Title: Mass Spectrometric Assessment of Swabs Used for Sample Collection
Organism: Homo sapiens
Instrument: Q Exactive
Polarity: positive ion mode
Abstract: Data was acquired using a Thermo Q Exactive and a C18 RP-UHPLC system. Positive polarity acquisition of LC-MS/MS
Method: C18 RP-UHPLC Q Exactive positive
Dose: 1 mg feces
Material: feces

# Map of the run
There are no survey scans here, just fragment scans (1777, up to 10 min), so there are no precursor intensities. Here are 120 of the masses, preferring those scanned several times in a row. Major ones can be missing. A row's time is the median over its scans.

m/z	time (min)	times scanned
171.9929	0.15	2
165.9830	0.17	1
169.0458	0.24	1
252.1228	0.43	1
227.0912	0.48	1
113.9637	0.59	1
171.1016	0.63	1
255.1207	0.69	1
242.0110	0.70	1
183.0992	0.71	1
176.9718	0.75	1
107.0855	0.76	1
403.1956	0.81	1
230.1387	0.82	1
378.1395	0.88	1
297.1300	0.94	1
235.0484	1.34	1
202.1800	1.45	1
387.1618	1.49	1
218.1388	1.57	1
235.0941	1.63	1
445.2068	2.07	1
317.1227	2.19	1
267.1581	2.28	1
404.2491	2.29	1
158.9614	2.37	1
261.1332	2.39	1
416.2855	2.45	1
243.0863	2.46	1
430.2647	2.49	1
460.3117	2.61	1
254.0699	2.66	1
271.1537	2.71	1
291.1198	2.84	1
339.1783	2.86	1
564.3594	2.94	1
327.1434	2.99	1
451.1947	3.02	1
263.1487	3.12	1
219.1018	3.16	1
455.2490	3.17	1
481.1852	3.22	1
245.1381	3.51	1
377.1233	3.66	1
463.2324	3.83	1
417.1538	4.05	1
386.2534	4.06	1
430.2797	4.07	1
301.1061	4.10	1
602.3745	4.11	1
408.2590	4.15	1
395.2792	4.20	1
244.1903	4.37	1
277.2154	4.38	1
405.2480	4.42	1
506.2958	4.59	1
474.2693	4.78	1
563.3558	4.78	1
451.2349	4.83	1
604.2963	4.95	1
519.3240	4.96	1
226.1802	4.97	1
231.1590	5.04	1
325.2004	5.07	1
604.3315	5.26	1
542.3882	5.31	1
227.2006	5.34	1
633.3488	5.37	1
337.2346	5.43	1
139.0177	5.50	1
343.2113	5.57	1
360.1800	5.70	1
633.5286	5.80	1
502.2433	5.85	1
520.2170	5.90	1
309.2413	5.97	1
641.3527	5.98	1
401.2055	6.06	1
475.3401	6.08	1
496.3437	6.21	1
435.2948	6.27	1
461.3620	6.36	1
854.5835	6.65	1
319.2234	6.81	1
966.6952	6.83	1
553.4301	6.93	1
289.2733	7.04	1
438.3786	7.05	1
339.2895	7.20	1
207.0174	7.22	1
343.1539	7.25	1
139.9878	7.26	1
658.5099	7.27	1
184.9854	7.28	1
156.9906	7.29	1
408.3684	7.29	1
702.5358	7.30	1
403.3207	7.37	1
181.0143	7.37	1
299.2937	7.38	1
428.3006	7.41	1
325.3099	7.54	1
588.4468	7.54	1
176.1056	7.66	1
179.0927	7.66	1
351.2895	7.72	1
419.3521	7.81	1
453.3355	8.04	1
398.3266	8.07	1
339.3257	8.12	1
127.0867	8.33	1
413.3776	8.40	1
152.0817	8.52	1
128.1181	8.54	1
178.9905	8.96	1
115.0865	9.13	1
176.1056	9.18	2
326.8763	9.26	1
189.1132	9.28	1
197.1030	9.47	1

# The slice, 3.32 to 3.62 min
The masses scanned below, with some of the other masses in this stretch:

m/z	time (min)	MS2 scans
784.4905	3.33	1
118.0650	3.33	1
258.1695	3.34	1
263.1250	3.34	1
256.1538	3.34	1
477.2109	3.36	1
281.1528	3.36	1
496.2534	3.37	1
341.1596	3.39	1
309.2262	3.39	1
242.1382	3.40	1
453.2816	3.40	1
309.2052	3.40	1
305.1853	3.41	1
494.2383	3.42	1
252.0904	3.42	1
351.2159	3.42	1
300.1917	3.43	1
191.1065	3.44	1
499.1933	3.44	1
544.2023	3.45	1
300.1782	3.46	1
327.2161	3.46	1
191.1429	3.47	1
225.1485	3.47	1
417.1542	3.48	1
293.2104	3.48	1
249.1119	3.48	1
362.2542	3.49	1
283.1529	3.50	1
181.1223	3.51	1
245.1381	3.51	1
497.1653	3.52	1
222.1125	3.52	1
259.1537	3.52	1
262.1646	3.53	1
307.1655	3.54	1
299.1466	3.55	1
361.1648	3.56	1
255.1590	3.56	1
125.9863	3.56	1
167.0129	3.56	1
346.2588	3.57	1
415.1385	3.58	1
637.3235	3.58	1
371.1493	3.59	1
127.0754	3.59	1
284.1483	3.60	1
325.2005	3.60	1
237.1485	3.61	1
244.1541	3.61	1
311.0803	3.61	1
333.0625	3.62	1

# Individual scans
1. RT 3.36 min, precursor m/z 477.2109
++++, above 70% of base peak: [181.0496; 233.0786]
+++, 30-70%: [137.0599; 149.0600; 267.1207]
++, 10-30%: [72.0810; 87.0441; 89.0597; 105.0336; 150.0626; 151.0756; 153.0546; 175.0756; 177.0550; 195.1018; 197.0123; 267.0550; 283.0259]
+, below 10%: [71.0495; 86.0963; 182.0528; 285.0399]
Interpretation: [M+H]+ of C25H32O9; a weak lead is O=C(CCc1ccc(O)cc1)CC(CCc1ccc(O)cc1)OC1OC(CO)C(O)C(O)C1O or something close to it. This ion alone may not settle the call.
Annotated peaks:
- 195.1018 C11H15O3+
- 181.0496 C9H9O4+
- 177.0550 C10H9O3+
- 175.0756 C11H11O2+
- 153.0546 C8H9O3+
- 151.0756 C9H11O2+
- 149.0600 C9H9O2+
- 137.0599 C8H9O2+
- 105.0336 C7H5O+
- 89.0597 C4H9O2+
- 87.0441 C4H7O2+
- 71.0495 C4H7O+

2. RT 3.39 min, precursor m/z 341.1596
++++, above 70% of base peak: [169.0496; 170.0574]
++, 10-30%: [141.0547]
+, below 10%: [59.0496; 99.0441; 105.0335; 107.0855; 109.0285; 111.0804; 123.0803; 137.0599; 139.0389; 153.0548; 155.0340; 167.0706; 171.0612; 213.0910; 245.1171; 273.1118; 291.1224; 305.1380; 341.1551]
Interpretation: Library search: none. Candidate ion formulas, none certain: C17H25O7+, score 0.78. The first would be C17H24O7 as [M+H]+. Assuming C17H25O7+: assigned product ions: 169.0496 C8H9O4+, 167.0706 C9H11O3+, 153.0548 C8H9O3+, 141.0547 C7H9O3+, 111.0804 C7H11O+.

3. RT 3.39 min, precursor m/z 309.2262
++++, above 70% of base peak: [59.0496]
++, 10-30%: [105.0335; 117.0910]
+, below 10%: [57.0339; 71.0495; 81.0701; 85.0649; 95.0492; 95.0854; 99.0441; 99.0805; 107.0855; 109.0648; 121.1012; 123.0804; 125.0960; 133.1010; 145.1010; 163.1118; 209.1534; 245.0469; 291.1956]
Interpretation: C15H33O6+; most likely C15H32O6 as [M+H]+. No structure assigned. Likely class: Organooxygen compounds.
Candidates for C15H32O6 [M+H]+, with the chance of each:
- PPG (5), CC(O)COC(C)COC(C)COC(C)COC(C)CO: 0.19
- OCCCOCCCOCCCOCCCOCCCO: 0.04
- CC(O)COCC(C)OC(C)COCC(C)OC(C)CO: 0.03
- 2-[2,3-bis(1-hydroxypropan-2-yloxy)hexoxy]propan-1-ol, CCCC(OC(C)CO)C(COC(C)CO)OC(C)CO: 0.03
- other: 0.71
Annotated peaks:
- 125.0960 C8H13O+
- 123.0804 C8H11O+
- 117.0910 C6H13O2+
- 105.0335 C7H5O+
- 99.0441 C5H7O2+
- 59.0496 C3H7O+
- 57.0339 C3H5O+

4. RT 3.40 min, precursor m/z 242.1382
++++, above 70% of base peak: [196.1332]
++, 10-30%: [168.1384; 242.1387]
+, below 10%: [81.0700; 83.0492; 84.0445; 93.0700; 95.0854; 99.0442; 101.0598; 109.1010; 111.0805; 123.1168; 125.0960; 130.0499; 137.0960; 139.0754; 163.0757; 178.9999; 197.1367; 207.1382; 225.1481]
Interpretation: C12H20NO4+; most likely C12H19NO4 as [M+H]+. No structure assigned.
Candidates for C12H19NO4 [M+H]+, with the chance of each:
- CCC(C)(C)C(=O)C(=O)N1CCCC1C(=O)O: 0.07
- CCCCCCC(=O)N1C(=O)CCC1C(=O)O (in silico): 0.04
- other: 0.89
Annotated peaks:
- 242.1387 C12H20NO4+ (precursor)
- 196.1332 C11H18NO2+ loss of CH2O2
- 168.1384 C10H18NO+ loss of C2H2O3
- 130.0499 C5H8NO3+
- 95.0854 C7H11+
- 84.0445 C4H6NO+

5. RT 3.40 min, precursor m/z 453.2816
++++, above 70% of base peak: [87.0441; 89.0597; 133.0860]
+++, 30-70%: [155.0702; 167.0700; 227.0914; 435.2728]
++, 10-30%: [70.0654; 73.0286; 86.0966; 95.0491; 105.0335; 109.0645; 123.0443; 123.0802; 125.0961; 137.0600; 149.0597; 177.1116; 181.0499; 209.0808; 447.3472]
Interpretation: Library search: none. Formula: undetermined. Losses from the precursor: H2O to 435.2728. By mass alone: 123.0443 C7H7O2+, 89.0597 C4H9O2+, 87.0441 C4H7O2+, 86.0966 C5H12N+, 73.0286 C3H5O2+, 70.0654 C4H8N+. Often a marker: 89.0597 (polyethylene glycol unit); isomers are possible.

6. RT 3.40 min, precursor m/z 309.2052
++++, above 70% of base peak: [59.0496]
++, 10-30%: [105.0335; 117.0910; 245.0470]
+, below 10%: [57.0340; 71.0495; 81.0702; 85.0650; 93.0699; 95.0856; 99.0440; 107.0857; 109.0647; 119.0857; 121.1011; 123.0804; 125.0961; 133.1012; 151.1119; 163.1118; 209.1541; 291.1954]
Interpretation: Ion formula C18H29O4+; adduct and structure open.
Annotated peaks:
- 291.1954 C18H27O3+ loss of H2O
- 209.1541 C13H21O2+
- 163.1118 C11H15O+
- 151.1119 C10H15O+
- 125.0961 C8H13O+
- 123.0804 C8H11O+
- 121.1011 C9H13+
- 117.0910 C6H13O2+
- 109.0647 C7H9O+
- 107.0857 C8H11+
- 105.0335 C7H5O+
- 99.0440 C5H7O2+
- 95.0856 C7H11+
- 93.0699 C7H9+
- 85.0650 C5H9O+
- 59.0496 C3H7O+
- 57.0340 C3H5O+

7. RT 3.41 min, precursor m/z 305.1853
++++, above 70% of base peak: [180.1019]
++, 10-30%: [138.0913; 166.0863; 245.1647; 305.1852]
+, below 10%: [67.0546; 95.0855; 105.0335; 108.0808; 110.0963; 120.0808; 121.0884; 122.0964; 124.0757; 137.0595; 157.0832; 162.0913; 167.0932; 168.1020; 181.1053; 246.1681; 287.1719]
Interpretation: Ion formula C17H25N2O3+; adduct and structure open.
Annotated peaks:
- 305.1852 C17H25N2O3+ (precursor)
- 245.1647 C15H21N2O+ loss of C2H4O2
- 180.1019 C10H14NO2+
- 168.1020 C9H14NO2+
- 166.0863 C9H12NO2+
- 138.0913 C8H12NO+
- 124.0757 C7H10NO+
- 108.0808 C7H10N+
- 95.0855 C7H11+

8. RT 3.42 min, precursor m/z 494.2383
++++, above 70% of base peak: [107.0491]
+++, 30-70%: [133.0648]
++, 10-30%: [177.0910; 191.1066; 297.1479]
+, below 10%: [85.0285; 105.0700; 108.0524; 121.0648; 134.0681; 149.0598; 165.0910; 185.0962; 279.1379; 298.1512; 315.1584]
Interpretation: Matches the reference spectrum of 1,7-bis(4-hydroxyphenyl)-5-[(2R,3R,4S,5S,6R)-3,4,5-trihydroxy-6-(hydroxymethyl)oxan-2-yl]oxyheptan-3-one. Formula C25H32O9, ion [M+NH4]+, structure O=C(CCc1ccc(O)cc1)CC(CCc1ccc(O)cc1)OC1OC(CO)C(O)C(O)C1O. Regioisomers cannot be ruled out by MS2. Compound class: Diarylheptanoids.
Annotated peaks:
- 315.1584 C19H23O4+
- 297.1479 C19H21O3+
- 191.1066 C12H15O2+
- 177.0910 C11H13O2+
- 165.0910 C10H13O2+
- 149.0598 C9H9O2+
- 133.0648 C9H9O+
- 121.0648 C8H9O+
- 107.0491 C7H7O+
- 105.0700 C8H9+
- 85.0285 C4H5O2+

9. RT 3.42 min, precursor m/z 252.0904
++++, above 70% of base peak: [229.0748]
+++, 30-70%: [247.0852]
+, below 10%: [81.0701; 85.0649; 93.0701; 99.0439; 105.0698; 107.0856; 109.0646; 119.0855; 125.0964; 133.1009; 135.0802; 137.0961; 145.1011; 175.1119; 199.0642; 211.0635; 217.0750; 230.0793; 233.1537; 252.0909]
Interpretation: Reads as metal adduct ion.

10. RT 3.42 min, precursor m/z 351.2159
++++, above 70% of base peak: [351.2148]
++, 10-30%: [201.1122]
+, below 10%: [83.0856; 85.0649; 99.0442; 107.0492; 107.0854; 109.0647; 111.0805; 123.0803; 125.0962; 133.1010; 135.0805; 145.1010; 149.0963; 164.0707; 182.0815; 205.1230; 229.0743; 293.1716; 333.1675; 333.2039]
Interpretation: C18H32NaO5+; most likely C18H32O5 as [M+Na]+. No structure assigned. This scan alone may not settle the call.
Candidates for C18H32O5 [M+Na]+, with the chance of each:
- 12-(5-ethyloxolan-2-yl)-7,12-dihydroxydodec-9-enoic acid, CCC1CCC(C(O)CC=CCC(O)CCCCCC(=O)O)O1: 0.10
- CCC(O)C1CC(O)C(CC=CCCCCCCCC(=O)O)O1: 0.03
- other: 0.87
Annotated peaks:
- 351.2148 C18H32NaO5+ (precursor)
- 333.2039 C18H30NaO4+ loss of H2O
- 293.1716 C15H26NaO4+ loss of C3H6O
- 201.1122 C10H17O4+
- 149.0963 C10H13O+
- 145.1010 C11H13+
- 135.0805 C9H11O+
- 133.1010 C10H13+
- 125.0962 C8H13O+
- 123.0803 C8H11O+
- 111.0805 C7H11O+
- 109.0647 C7H9O+
- 107.0854 C8H11+
- 107.0492 C7H7O+
- 99.0442 C5H7O2+
- 85.0649 C5H9O+
- 83.0856 C6H11+

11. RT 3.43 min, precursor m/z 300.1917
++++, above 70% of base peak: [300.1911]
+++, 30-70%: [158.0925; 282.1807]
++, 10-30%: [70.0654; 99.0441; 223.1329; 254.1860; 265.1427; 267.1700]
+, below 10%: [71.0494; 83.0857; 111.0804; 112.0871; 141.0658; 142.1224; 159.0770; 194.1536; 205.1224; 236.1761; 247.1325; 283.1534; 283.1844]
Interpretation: C14H26N3O4+; most likely C14H25N3O4 as [M+H]+. No structure assigned.
Annotated peaks:
- 300.1911 C14H26N3O4+ (precursor)
- 282.1807 C14H24N3O3+ loss of H2O
- 254.1860 C13H24N3O2+ loss of CH2O2
- 236.1761 C13H22N3O+ loss of CH2O2 + H2O
- 223.1329 C13H19O3+ loss of CH7N3O
- 205.1224 C13H17O2+
- 194.1536 C12H20NO+
- 159.0770 C6H11N2O3+
- 158.0925 C6H12N3O2+
- 142.1224 C8H16NO+
- 141.0658 C6H9N2O2+
- 112.0871 C5H10N3+
- 111.0804 C7H11O+
- 99.0441 C5H7O2+
- 83.0857 C6H11+
- 71.0494 C4H7O+
- 70.0654 C4H8N+

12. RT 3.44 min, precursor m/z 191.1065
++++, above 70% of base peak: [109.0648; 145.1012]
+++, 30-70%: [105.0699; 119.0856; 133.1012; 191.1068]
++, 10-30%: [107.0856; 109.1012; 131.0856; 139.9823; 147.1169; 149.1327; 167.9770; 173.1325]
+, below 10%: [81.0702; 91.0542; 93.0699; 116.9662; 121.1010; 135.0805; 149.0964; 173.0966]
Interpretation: Ion formula C12H15O2+; adduct and structure open.
Annotated peaks:
- 191.1068 C12H15O2+ (precursor)
- 173.0966 C12H13O+ loss of H2O
- 149.0964 C10H13O+ loss of C2H2O
- 147.1169 C11H15+ loss of CO2
- 145.1012 C11H13+ loss of CH2O2
- 135.0805 C9H11O+ loss of C3H4O
- 133.1012 C10H13+ loss of C2H2O2
- 131.0856 C10H11+ loss of C2H4O2
- 121.1010 C9H13+ loss of C3H2O2
- 119.0856 C9H11+ loss of C3H4O2
- 109.1012 C8H13+ loss of C4H2O2
- 109.0648 C7H9O+ loss of C5H6O
- 107.0856 C8H11+ loss of C4H4O2
- 105.0699 C8H9+ loss of C4H6O2
- 93.0699 C7H9+ loss of C5H6O2
- 91.0542 C7H7+
- 81.0702 C6H9+

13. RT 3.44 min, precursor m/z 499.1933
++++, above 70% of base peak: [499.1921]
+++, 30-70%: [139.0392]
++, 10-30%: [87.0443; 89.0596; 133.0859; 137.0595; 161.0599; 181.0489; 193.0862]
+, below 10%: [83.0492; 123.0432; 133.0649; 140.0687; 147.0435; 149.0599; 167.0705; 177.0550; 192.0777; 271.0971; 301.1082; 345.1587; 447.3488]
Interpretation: Elutes with scan 8, and together they fit one molecule, C25H32O9, as [M+NH4]+ there and [M+Na]+ here. That would make the ion C25H32NaO9+.
Annotated peaks:
- 499.1921 C25H32NaO9+ (precursor)
- 301.1082 C17H17O5+
- 271.0971 C16H15O4+
- 193.0862 C11H13O3+
- 192.0777 C11H12O3+•
- 181.0489 C9H9O4+
- 177.0550 C10H9O3+
- 167.0705 C9H11O3+
- 161.0599 C10H9O2+
- 149.0599 C9H9O2+
- 147.0435 C9H7O2+
- 139.0392 C7H7O3+
- 137.0595 C8H9O2+
- 133.0859 C6H13O3+
- 133.0649 C9H9O+
- 123.0432 C7H7O2+
- 89.0596 C4H9O2+
- 87.0443 C4H7O2+
- 83.0492 C5H7O+

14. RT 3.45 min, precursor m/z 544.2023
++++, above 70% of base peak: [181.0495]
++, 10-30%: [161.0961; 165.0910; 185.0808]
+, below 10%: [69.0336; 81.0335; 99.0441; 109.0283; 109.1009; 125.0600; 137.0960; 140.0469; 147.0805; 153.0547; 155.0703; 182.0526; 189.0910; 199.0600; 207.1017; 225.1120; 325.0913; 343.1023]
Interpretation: [M+NH4]+ of C24H30O13; a weak lead is COc1cc(C(=O)OCC2OC(Oc3cc(OC)c(OC)c(OC)c3)C(O)C(O)C2O)cc(OC)c1O or something close to it. Likely class: Tannins.
Candidates for C24H30O13 [M+NH4]+, with the chance of each:
- COc1cc(C(=O)OCC2OC(Oc3cc(OC)c(OC)c(OC)c3)C(O)C(O)C2O)cc(OC)c1O: 0.38
- other: 0.62
Annotated peaks:
- 325.0913 C15H17O8+
- 207.1017 C12H15O3+
- 199.0600 C9H11O5+
- 185.0808 C9H13O4+
- 181.0495 C9H9O4+
- 165.0910 C10H13O2+
- 161.0961 C11H13O+
- 153.0547 C8H9O3+
- 137.0960 C9H13O+

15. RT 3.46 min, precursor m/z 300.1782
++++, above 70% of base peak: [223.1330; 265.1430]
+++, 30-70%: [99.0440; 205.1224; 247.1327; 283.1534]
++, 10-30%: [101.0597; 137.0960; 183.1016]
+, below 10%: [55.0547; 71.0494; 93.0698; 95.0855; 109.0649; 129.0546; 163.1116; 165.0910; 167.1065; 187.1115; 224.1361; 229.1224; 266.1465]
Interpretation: C15H26NO5+; most likely C15H22O5 as [M+NH4]+. No structure assigned.
Candidates for C15H22O5 [M+NH4]+, with the chance of each:
- 2,5,8,11,14-Pentadecanepentone, CC(=O)CCC(=O)CCC(=O)CCC(=O)CCC(C)=O: 0.13
- other: 0.87
Annotated peaks:
- 283.1534 C15H23O5+ loss of NH3
- 265.1430 C15H21O4+ loss of H2O + NH3
- 247.1327 C15H19O3+ loss of 2 H2O + NH3
- 229.1224 C15H17O2+
- 223.1330 C13H19O3+ loss of C2H7NO2
- 205.1224 C13H17O2+
- 187.1115 C13H15O+
- 183.1016 C10H15O3+
- 167.1065 C10H15O2+
- 165.0910 C10H13O2+
- 163.1116 C11H15O+
- 137.0960 C9H13O+
- 129.0546 C6H9O3+
- 109.0649 C7H9O+
- 101.0597 C5H9O2+
- 99.0440 C5H7O2+
- 95.0855 C7H11+
- 93.0698 C7H9+
- 71.0494 C4H7O+
- 55.0547 C4H7+

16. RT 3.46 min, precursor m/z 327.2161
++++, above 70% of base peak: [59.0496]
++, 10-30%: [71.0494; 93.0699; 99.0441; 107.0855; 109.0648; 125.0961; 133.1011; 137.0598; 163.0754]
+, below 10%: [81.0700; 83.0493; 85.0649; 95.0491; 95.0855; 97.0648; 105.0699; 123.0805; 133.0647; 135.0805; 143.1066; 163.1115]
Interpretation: Ion formula C18H31O5+; adduct and structure open.
Annotated peaks:
- 163.1115 C11H15O+
- 163.0754 C10H11O2+
- 143.1066 C8H15O2+
- 137.0598 C8H9O2+
- 135.0805 C9H11O+
- 133.1011 C10H13+
- 133.0647 C9H9O+
- 125.0961 C8H13O+
- 123.0805 C8H11O+
- 109.0648 C7H9O+
- 107.0855 C8H11+
- 105.0699 C8H9+
- 99.0441 C5H7O2+
- 97.0648 C6H9O+
- 95.0855 C7H11+
- 95.0491 C6H7O+
- 93.0699 C7H9+
- 85.0649 C5H9O+
- 83.0493 C5H7O+
- 81.0700 C6H9+
- 71.0494 C4H7O+
- 59.0496 C3H7O+

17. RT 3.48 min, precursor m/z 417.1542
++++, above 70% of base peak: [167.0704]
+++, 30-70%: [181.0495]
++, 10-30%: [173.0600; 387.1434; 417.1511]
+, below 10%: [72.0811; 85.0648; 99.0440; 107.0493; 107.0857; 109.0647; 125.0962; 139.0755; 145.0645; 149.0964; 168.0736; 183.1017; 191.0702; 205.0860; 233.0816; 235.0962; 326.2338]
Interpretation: C22H25O8+; most likely C22H24O8 as [M+H]+. No structure assigned.
Candidates, with the chance of each:
- COc1cc(C2OCC3C(c4cc(OC)c5c(c4)OCO5)OCC23)cc(OC)c1O as [M+H]+: 0.07
- COc1cc(C2OCC3C(c4cc(OC)c(O)c(OC)c4)OCC23)cc(C=O)c1O as [M+H]+: 0.04
- Ciwujiatone, COc1cc(C(=O)C2COC(c3cc(OC)c(O)c(OC)c3)C2CO)cc(OC)c1O as [M+H-H2O]+: 0.04
- 1-Acetoxypinoresinol, COc1cc(C2OCC3(OC(C)=O)C(c4ccc(O)c(OC)c4)OCC23)ccc1O as [M+H]+: 0.04
- other: 0.81
Annotated peaks:
- 417.1511 C22H25O8+ (precursor)
- 387.1434 C21H23O7+ loss of CH2O
- 235.0962 C13H15O4+
- 233.0816 C13H13O4+
- 205.0860 C12H13O3+
- 191.0702 C11H11O3+
- 183.1017 C10H15O3+
- 181.0495 C9H9O4+
- 173.0600 C11H9O2+
- 167.0704 C9H11O3+
- 109.0647 C7H9O+
- 107.0857 C8H11+
- 107.0493 C7H7O+
- 99.0440 C5H7O2+

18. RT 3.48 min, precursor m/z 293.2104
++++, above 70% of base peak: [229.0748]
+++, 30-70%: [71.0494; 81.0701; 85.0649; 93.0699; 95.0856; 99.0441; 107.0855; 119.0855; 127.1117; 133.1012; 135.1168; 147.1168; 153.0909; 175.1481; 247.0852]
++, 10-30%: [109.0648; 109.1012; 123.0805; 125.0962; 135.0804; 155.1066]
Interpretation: Ion formula C18H29O3+; adduct and structure open.
Annotated peaks:
- 175.1481 C13H19+
- 155.1066 C9H15O2+
- 153.0909 C9H13O2+
- 147.1168 C11H15+
- 135.1168 C10H15+
- 135.0804 C9H11O+
- 133.1012 C10H13+
- 127.1117 C8H15O+
- 125.0962 C8H13O+
- 123.0805 C8H11O+
- 119.0855 C9H11+
- 109.1012 C8H13+
- 109.0648 C7H9O+
- 107.0855 C8H11+
- 99.0441 C5H7O2+
- 95.0856 C7H11+
- 93.0699 C7H9+
- 85.0649 C5H9O+
- 81.0701 C6H9+
- 71.0494 C4H7O+

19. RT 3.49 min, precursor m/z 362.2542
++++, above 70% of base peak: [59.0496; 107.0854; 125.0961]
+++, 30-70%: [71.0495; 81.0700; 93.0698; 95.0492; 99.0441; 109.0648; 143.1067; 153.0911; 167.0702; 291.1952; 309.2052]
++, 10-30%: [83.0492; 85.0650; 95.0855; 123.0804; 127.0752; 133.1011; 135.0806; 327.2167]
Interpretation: C18H36NO6+; most likely C18H32O6 as [M+NH4]+. No structure assigned.
Candidates for C18H32O6 [M+NH4]+, with the chance of each:
- delta14-10-PhytoF, CCC(O)C=CC1OC(C(O)CCCCCCCC(=O)O)CC1O: 0.06
- delta14-9-PhytoF, CCC(O)C=CC(O)C1CC(O)C(CCCCCCCC(=O)O)O1: 0.05
- FA 18:2+4O, CCC(O)C1CC(O)C(C=CC(O)CCCCCCCC(=O)O)O1: 0.04
- other: 0.85
Annotated peaks:
- 327.2167 C18H31O5+ loss of H2O + NH3
- 309.2052 C18H29O4+ loss of 2 H2O + NH3
- 291.1952 C18H27O3+
- 167.0702 C9H11O3+
- 153.0911 C9H13O2+
- 143.1067 C8H15O2+
- 135.0806 C9H11O+
- 133.1011 C10H13+
- 127.0752 C7H11O2+
- 125.0961 C8H13O+
- 123.0804 C8H11O+
- 109.0648 C7H9O+
- 107.0854 C8H11+
- 99.0441 C5H7O2+
- 95.0855 C7H11+
- 95.0492 C6H7O+
- 93.0698 C7H9+
- 85.0650 C5H9O+
- 83.0492 C5H7O+
- 81.0700 C6H9+
- 71.0495 C4H7O+
- 59.0496 C3H7O+

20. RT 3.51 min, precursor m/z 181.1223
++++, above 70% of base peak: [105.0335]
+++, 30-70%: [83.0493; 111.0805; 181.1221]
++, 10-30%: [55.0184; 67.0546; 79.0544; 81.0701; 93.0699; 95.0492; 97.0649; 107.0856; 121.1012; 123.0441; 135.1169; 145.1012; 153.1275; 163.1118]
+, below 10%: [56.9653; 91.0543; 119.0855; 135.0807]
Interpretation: Ion formula C11H17O2+; adduct and structure open. Possibly formed in the source.
Annotated peaks:
- 181.1221 C11H17O2+ (precursor)
- 163.1118 C11H15O+ loss of H2O
- 153.1275 C10H17O+ loss of CO
- 145.1012 C11H13+ loss of 2 H2O
- 135.1169 C10H15+ loss of CH2O2
- 135.0807 C9H11O+ loss of C2H6O
- 123.0441 C7H7O2+ loss of C4H10
- 121.1012 C9H13+ loss of C2H4O2
- 119.0855 C9H11+ loss of C2H6O2
- 111.0805 C7H11O+ loss of C4H6O
- 107.0856 C8H11+ loss of C3H6O2
- 97.0649 C6H9O+ loss of C5H8O
- 95.0492 C6H7O+ loss of C5H10O
- 93.0699 C7H9+ loss of C4H8O2
- 91.0543 C7H7+ loss of C4H10O2
- 83.0493 C5H7O+ loss of C6H10O
- 81.0701 C6H9+
- 79.0544 C6H7+
- 67.0546 C5H7+
- 55.0184 C3H3O+

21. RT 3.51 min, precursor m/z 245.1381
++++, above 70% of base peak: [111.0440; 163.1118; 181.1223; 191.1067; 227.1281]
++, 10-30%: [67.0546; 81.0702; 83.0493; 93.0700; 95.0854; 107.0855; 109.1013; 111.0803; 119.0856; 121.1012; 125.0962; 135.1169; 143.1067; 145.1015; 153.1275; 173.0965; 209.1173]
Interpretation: C12H21O5+; most likely C12H20O5 as [M+H]+. No structure assigned.
Annotated peaks:
- 227.1281 C12H19O4+ loss of H2O
- 209.1173 C12H17O3+ loss of 2 H2O
- 191.1067 C12H15O2+ loss of 3 H2O
- 181.1223 C11H17O2+ loss of CH2O2 + H2O
- 173.0965 C12H13O+
- 163.1118 C11H15O+
- 153.1275 C10H17O+ loss of C2H4O4
- 145.1015 C11H13+
- 143.1067 C8H15O2+
- 135.1169 C10H15+
- 125.0962 C8H13O+
- 121.1012 C9H13+
- 119.0856 C9H11+
- 111.0803 C7H11O+
- 111.0440 C6H7O2+
- 109.1013 C8H13+
- 107.0855 C8H11+
- 95.0854 C7H11+
- 93.0700 C7H9+
- 83.0493 C5H7O+
- 81.0702 C6H9+
- 67.0546 C5H7+

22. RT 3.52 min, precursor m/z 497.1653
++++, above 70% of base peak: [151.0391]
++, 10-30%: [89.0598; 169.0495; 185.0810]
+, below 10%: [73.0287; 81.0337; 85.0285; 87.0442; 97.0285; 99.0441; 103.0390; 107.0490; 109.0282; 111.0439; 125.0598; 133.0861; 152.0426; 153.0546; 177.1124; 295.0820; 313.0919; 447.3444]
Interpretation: [M+H]+ of C23H28O12; a weak lead is COc1cc(C(=O)OCC2OC(Oc3cc(OC)c(OC)c(OC)c3)C(O)C(O)C2O)ccc1O or something close to it. Likely class: Tannins.
Annotated peaks:
- 295.0820 C14H15O7+
- 185.0810 C9H13O4+
- 169.0495 C8H9O4+
- 153.0546 C8H9O3+
- 151.0391 C8H7O3+
- 133.0861 C6H13O3+
- 125.0598 C7H9O2+
- 89.0598 C4H9O2+
- 87.0442 C4H7O2+

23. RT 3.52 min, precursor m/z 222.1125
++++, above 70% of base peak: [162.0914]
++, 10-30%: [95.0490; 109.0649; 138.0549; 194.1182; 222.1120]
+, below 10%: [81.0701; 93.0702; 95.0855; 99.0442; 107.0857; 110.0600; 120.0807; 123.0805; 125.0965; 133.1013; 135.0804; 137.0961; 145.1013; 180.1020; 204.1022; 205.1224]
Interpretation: C12H16NO3+; most likely C12H15NO3 as [M+H]+. No structure assigned.
Annotated peaks:
- 222.1120 C12H16NO3+ (precursor)
- 204.1022 C12H14NO2+ loss of H2O
- 194.1182 C11H16NO2+ loss of CO
- 180.1020 C10H14NO2+ loss of C2H2O
- 162.0914 C10H12NO+ loss of C2H4O2
- 145.1013 C11H13+ loss of CH3NO3
- 138.0549 C7H8NO2+ loss of C5H8O
- 137.0961 C9H13O+ loss of C3H3NO2
- 135.0804 C9H11O+ loss of C3H5NO2
- 133.1013 C10H13+ loss of C2H3NO3
- 125.0965 C8H13O+ loss of C4H3NO2
- 123.0805 C8H11O+ loss of C4H5NO2
- 120.0807 C8H10N+
- 110.0600 C6H8NO+
- 109.0649 C7H9O+
- 107.0857 C8H11+
- 99.0442 C5H7O2+
- 95.0855 C7H11+
- 95.0490 C6H7O+
- 93.0702 C7H9+
- 81.0701 C6H9+

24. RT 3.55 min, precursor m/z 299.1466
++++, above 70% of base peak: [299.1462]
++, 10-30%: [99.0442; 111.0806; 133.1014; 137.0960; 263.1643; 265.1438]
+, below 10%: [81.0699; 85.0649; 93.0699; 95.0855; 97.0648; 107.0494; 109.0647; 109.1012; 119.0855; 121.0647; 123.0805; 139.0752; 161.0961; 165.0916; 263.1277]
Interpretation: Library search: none. Formula: undetermined. By mass alone: 133.1014 C10H13+, 119.0855 C9H11+, 111.0806 C7H11O+, 109.1012 C8H13+, 107.0494 C7H7O+, 99.0442 C5H7O2+, 95.0855 C7H11+, 93.0699 C7H9+, 81.0699 C6H9+.

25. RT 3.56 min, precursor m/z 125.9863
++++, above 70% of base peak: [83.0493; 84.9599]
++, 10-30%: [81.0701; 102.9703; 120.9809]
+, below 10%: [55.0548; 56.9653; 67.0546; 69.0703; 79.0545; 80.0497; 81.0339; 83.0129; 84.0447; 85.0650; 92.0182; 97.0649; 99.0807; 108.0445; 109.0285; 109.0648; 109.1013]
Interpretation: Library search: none. Formula: undetermined.

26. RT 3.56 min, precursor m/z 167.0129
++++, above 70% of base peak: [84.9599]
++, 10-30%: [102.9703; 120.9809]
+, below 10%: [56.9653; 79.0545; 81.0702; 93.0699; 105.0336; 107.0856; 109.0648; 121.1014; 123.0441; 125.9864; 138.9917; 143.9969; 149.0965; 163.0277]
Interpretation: Reads as inorganic or metal-containing ion.

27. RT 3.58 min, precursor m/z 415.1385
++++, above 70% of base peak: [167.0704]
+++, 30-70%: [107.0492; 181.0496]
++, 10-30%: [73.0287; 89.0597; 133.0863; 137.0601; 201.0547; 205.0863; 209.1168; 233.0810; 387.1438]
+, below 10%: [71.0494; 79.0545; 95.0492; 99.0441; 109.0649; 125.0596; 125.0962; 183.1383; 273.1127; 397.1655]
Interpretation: C22H23O8+; most likely C22H22O8 as [M+H]+. No structure assigned.
Candidates for C22H22O8 [M+H]+, with the chance of each:
- COc1cc(C=C(C=O)C(C=O)=Cc2cc(OC)c(O)c(OC)c2)cc(OC)c1O: 0.35
- other: 0.65
Annotated peaks:
- 387.1438 C21H23O7+ loss of CO
- 273.1127 C16H17O4+
- 233.0810 C13H13O4+
- 209.1168 C12H17O3+
- 205.0863 C12H13O3+
- 201.0547 C12H9O3+
- 181.0496 C9H9O4+
- 167.0704 C9H11O3+
- 137.0601 C8H9O2+
- 133.0863 C6H13O3+
- 125.0962 C8H13O+
- 125.0596 C7H9O2+
- 109.0649 C7H9O+
- 107.0492 C7H7O+
- 99.0441 C5H7O2+
- 95.0492 C6H7O+
- 89.0597 C4H9O2+
- 79.0545 C6H7+
- 73.0287 C3H5O2+
- 71.0494 C4H7O+

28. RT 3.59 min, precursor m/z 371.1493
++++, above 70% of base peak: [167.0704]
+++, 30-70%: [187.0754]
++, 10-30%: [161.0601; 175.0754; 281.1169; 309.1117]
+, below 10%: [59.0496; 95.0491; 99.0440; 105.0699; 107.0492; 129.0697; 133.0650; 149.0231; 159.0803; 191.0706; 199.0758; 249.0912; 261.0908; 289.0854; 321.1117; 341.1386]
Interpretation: Best ion formula, uncertain: C21H23O6+.
Candidates for C21H24O7 [M+H-H2O]+, with the chance of each:
- Simulanol, COc1cc(C2Oc3c(OC)cc(C=CCO)cc3C2CO)cc(OC)c1O: 0.20
- other: 0.80
Annotated peaks:
- 341.1386 C20H21O5+ loss of CH2O
- 321.1117 C20H17O4+
- 309.1117 C19H17O4+ loss of C2H6O2
- 289.0854 C19H13O3+
- 281.1169 C18H17O3+ loss of C3H6O3
- 261.0908 C18H13O2+
- 249.0912 C17H13O2+
- 199.0758 C13H11O2+
- 191.0706 C11H11O3+
- 187.0754 C12H11O2+
- 175.0754 C11H11O2+
- 167.0704 C9H11O3+
- 161.0601 C10H9O2+
- 159.0803 C11H11O+
- 149.0231 C8H5O3+
- 133.0650 C9H9O+
- 129.0697 C10H9+
- 107.0492 C7H7O+
- 105.0699 C8H9+
- 99.0440 C5H7O2+

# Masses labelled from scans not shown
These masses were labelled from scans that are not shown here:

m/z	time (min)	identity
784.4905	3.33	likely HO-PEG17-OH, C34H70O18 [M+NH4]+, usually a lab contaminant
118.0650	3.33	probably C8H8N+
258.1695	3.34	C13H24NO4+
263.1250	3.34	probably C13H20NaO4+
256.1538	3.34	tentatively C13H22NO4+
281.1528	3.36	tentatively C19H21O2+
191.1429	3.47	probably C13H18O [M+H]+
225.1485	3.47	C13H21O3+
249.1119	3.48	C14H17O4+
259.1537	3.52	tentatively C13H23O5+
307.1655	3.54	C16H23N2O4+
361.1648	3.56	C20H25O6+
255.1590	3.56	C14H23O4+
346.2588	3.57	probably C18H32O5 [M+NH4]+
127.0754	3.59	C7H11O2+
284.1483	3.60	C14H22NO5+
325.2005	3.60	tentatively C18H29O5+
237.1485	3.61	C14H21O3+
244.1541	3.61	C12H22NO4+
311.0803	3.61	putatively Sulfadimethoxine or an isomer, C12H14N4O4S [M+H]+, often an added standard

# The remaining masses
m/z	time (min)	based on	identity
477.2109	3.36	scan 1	tentatively O=C(CCc1ccc(O)cc1)CC(CCc1ccc(O)cc1)OC1OC(CO)C(O)C(O)C1O or an isomer, C25H32O9 [M+H]+
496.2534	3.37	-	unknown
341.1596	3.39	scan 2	unknown
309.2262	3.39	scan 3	probably C15H32O6 [M+H]+
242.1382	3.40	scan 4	probably C12H19NO4 [M+H]+
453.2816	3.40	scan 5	unknown
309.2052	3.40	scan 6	C18H29O4+
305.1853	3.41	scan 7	C17H25N2O3+
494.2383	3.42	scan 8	putatively 1,7-bis(4-hydroxyphenyl)-5-[(2R,3R,4S,5S,6R)-3,4,5-trihydroxy-6-(hydroxymethyl)oxan-2-yl]oxyheptan-3-one or an isomer, C25H32O9 [M+NH4]+
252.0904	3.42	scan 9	probably a metal adduct ion
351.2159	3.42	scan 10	probably C18H32O5 [M+Na]+
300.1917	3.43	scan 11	probably C14H25N3O4 [M+H]+
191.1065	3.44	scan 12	C12H15O2+
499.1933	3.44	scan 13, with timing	probably [M+Na]+ of the molecule that gives 494.2383 (C25H32O9)
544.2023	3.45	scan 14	tentatively COc1cc(C(=O)OCC2OC(Oc3cc(OC)c(OC)c(OC)c3)C(O)C(O)C2O)cc(OC)c1O or an isomer, C24H30O13 [M+NH4]+
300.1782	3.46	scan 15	probably C15H22O5 [M+NH4]+
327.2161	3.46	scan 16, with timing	probably [M+H-H2O]+ of the molecule that gives 362.2542 (C18H32O6)
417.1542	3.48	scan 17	probably C22H24O8 [M+H]+
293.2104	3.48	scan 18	C18H29O3+
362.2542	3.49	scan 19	probably C18H32O6 [M+NH4]+
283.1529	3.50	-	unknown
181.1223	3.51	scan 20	C11H17O2+
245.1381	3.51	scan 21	probably C12H20O5 [M+H]+
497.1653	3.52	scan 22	tentatively COc1cc(C(=O)OCC2OC(Oc3cc(OC)c(OC)c(OC)c3)C(O)C(O)C2O)ccc1O or an isomer, C23H28O12 [M+H]+
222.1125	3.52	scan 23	probably C12H15NO3 [M+H]+
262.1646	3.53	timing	probably [M+NH4]+ of the molecule that gives 245.1381 (C12H20O5)
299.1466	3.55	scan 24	unknown
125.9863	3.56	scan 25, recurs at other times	unknown (perhaps background, or a peak's tail)
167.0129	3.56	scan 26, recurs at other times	probably an inorganic or metal-containing ion (perhaps background, or a peak's tail)
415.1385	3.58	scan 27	probably C22H22O8 [M+H]+
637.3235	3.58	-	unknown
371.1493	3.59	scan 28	tentatively C21H23O6+
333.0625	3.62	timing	probably [M+Na]+ of the molecule that gives 311.0803 (putatively Sulfadimethoxine or an isomer), often an added standard

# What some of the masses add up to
- At 3.42 min, 2 masses probably come from one molecule, putatively 1,7-bis(4-hydroxyphenyl)-5-[(2R,3R,4S,5S,6R)-3,4,5-trihydroxy-6-(hydroxymethyl)oxan-2-yl]oxyheptan-3-one or an isomer (C25H32O9): 494.2383 [M+NH4]+ and 499.1933 [M+Na]+.
- At 3.49 min, 2 masses probably come from one molecule, C18H32O6: 362.2542 [M+NH4]+ and 327.2161 [M+H-H2O]+.
- At 3.51 min, 2 masses probably come from one molecule, C12H20O5: 245.1381 [M+H]+ and 262.1646 [M+NH4]+.
- At 3.61 min, 2 masses probably come from one molecule, putatively Sulfadimethoxine or an isomer (C12H14N4O4S), often an added standard: 311.0803 [M+H]+ and 333.0625 [M+Na]+.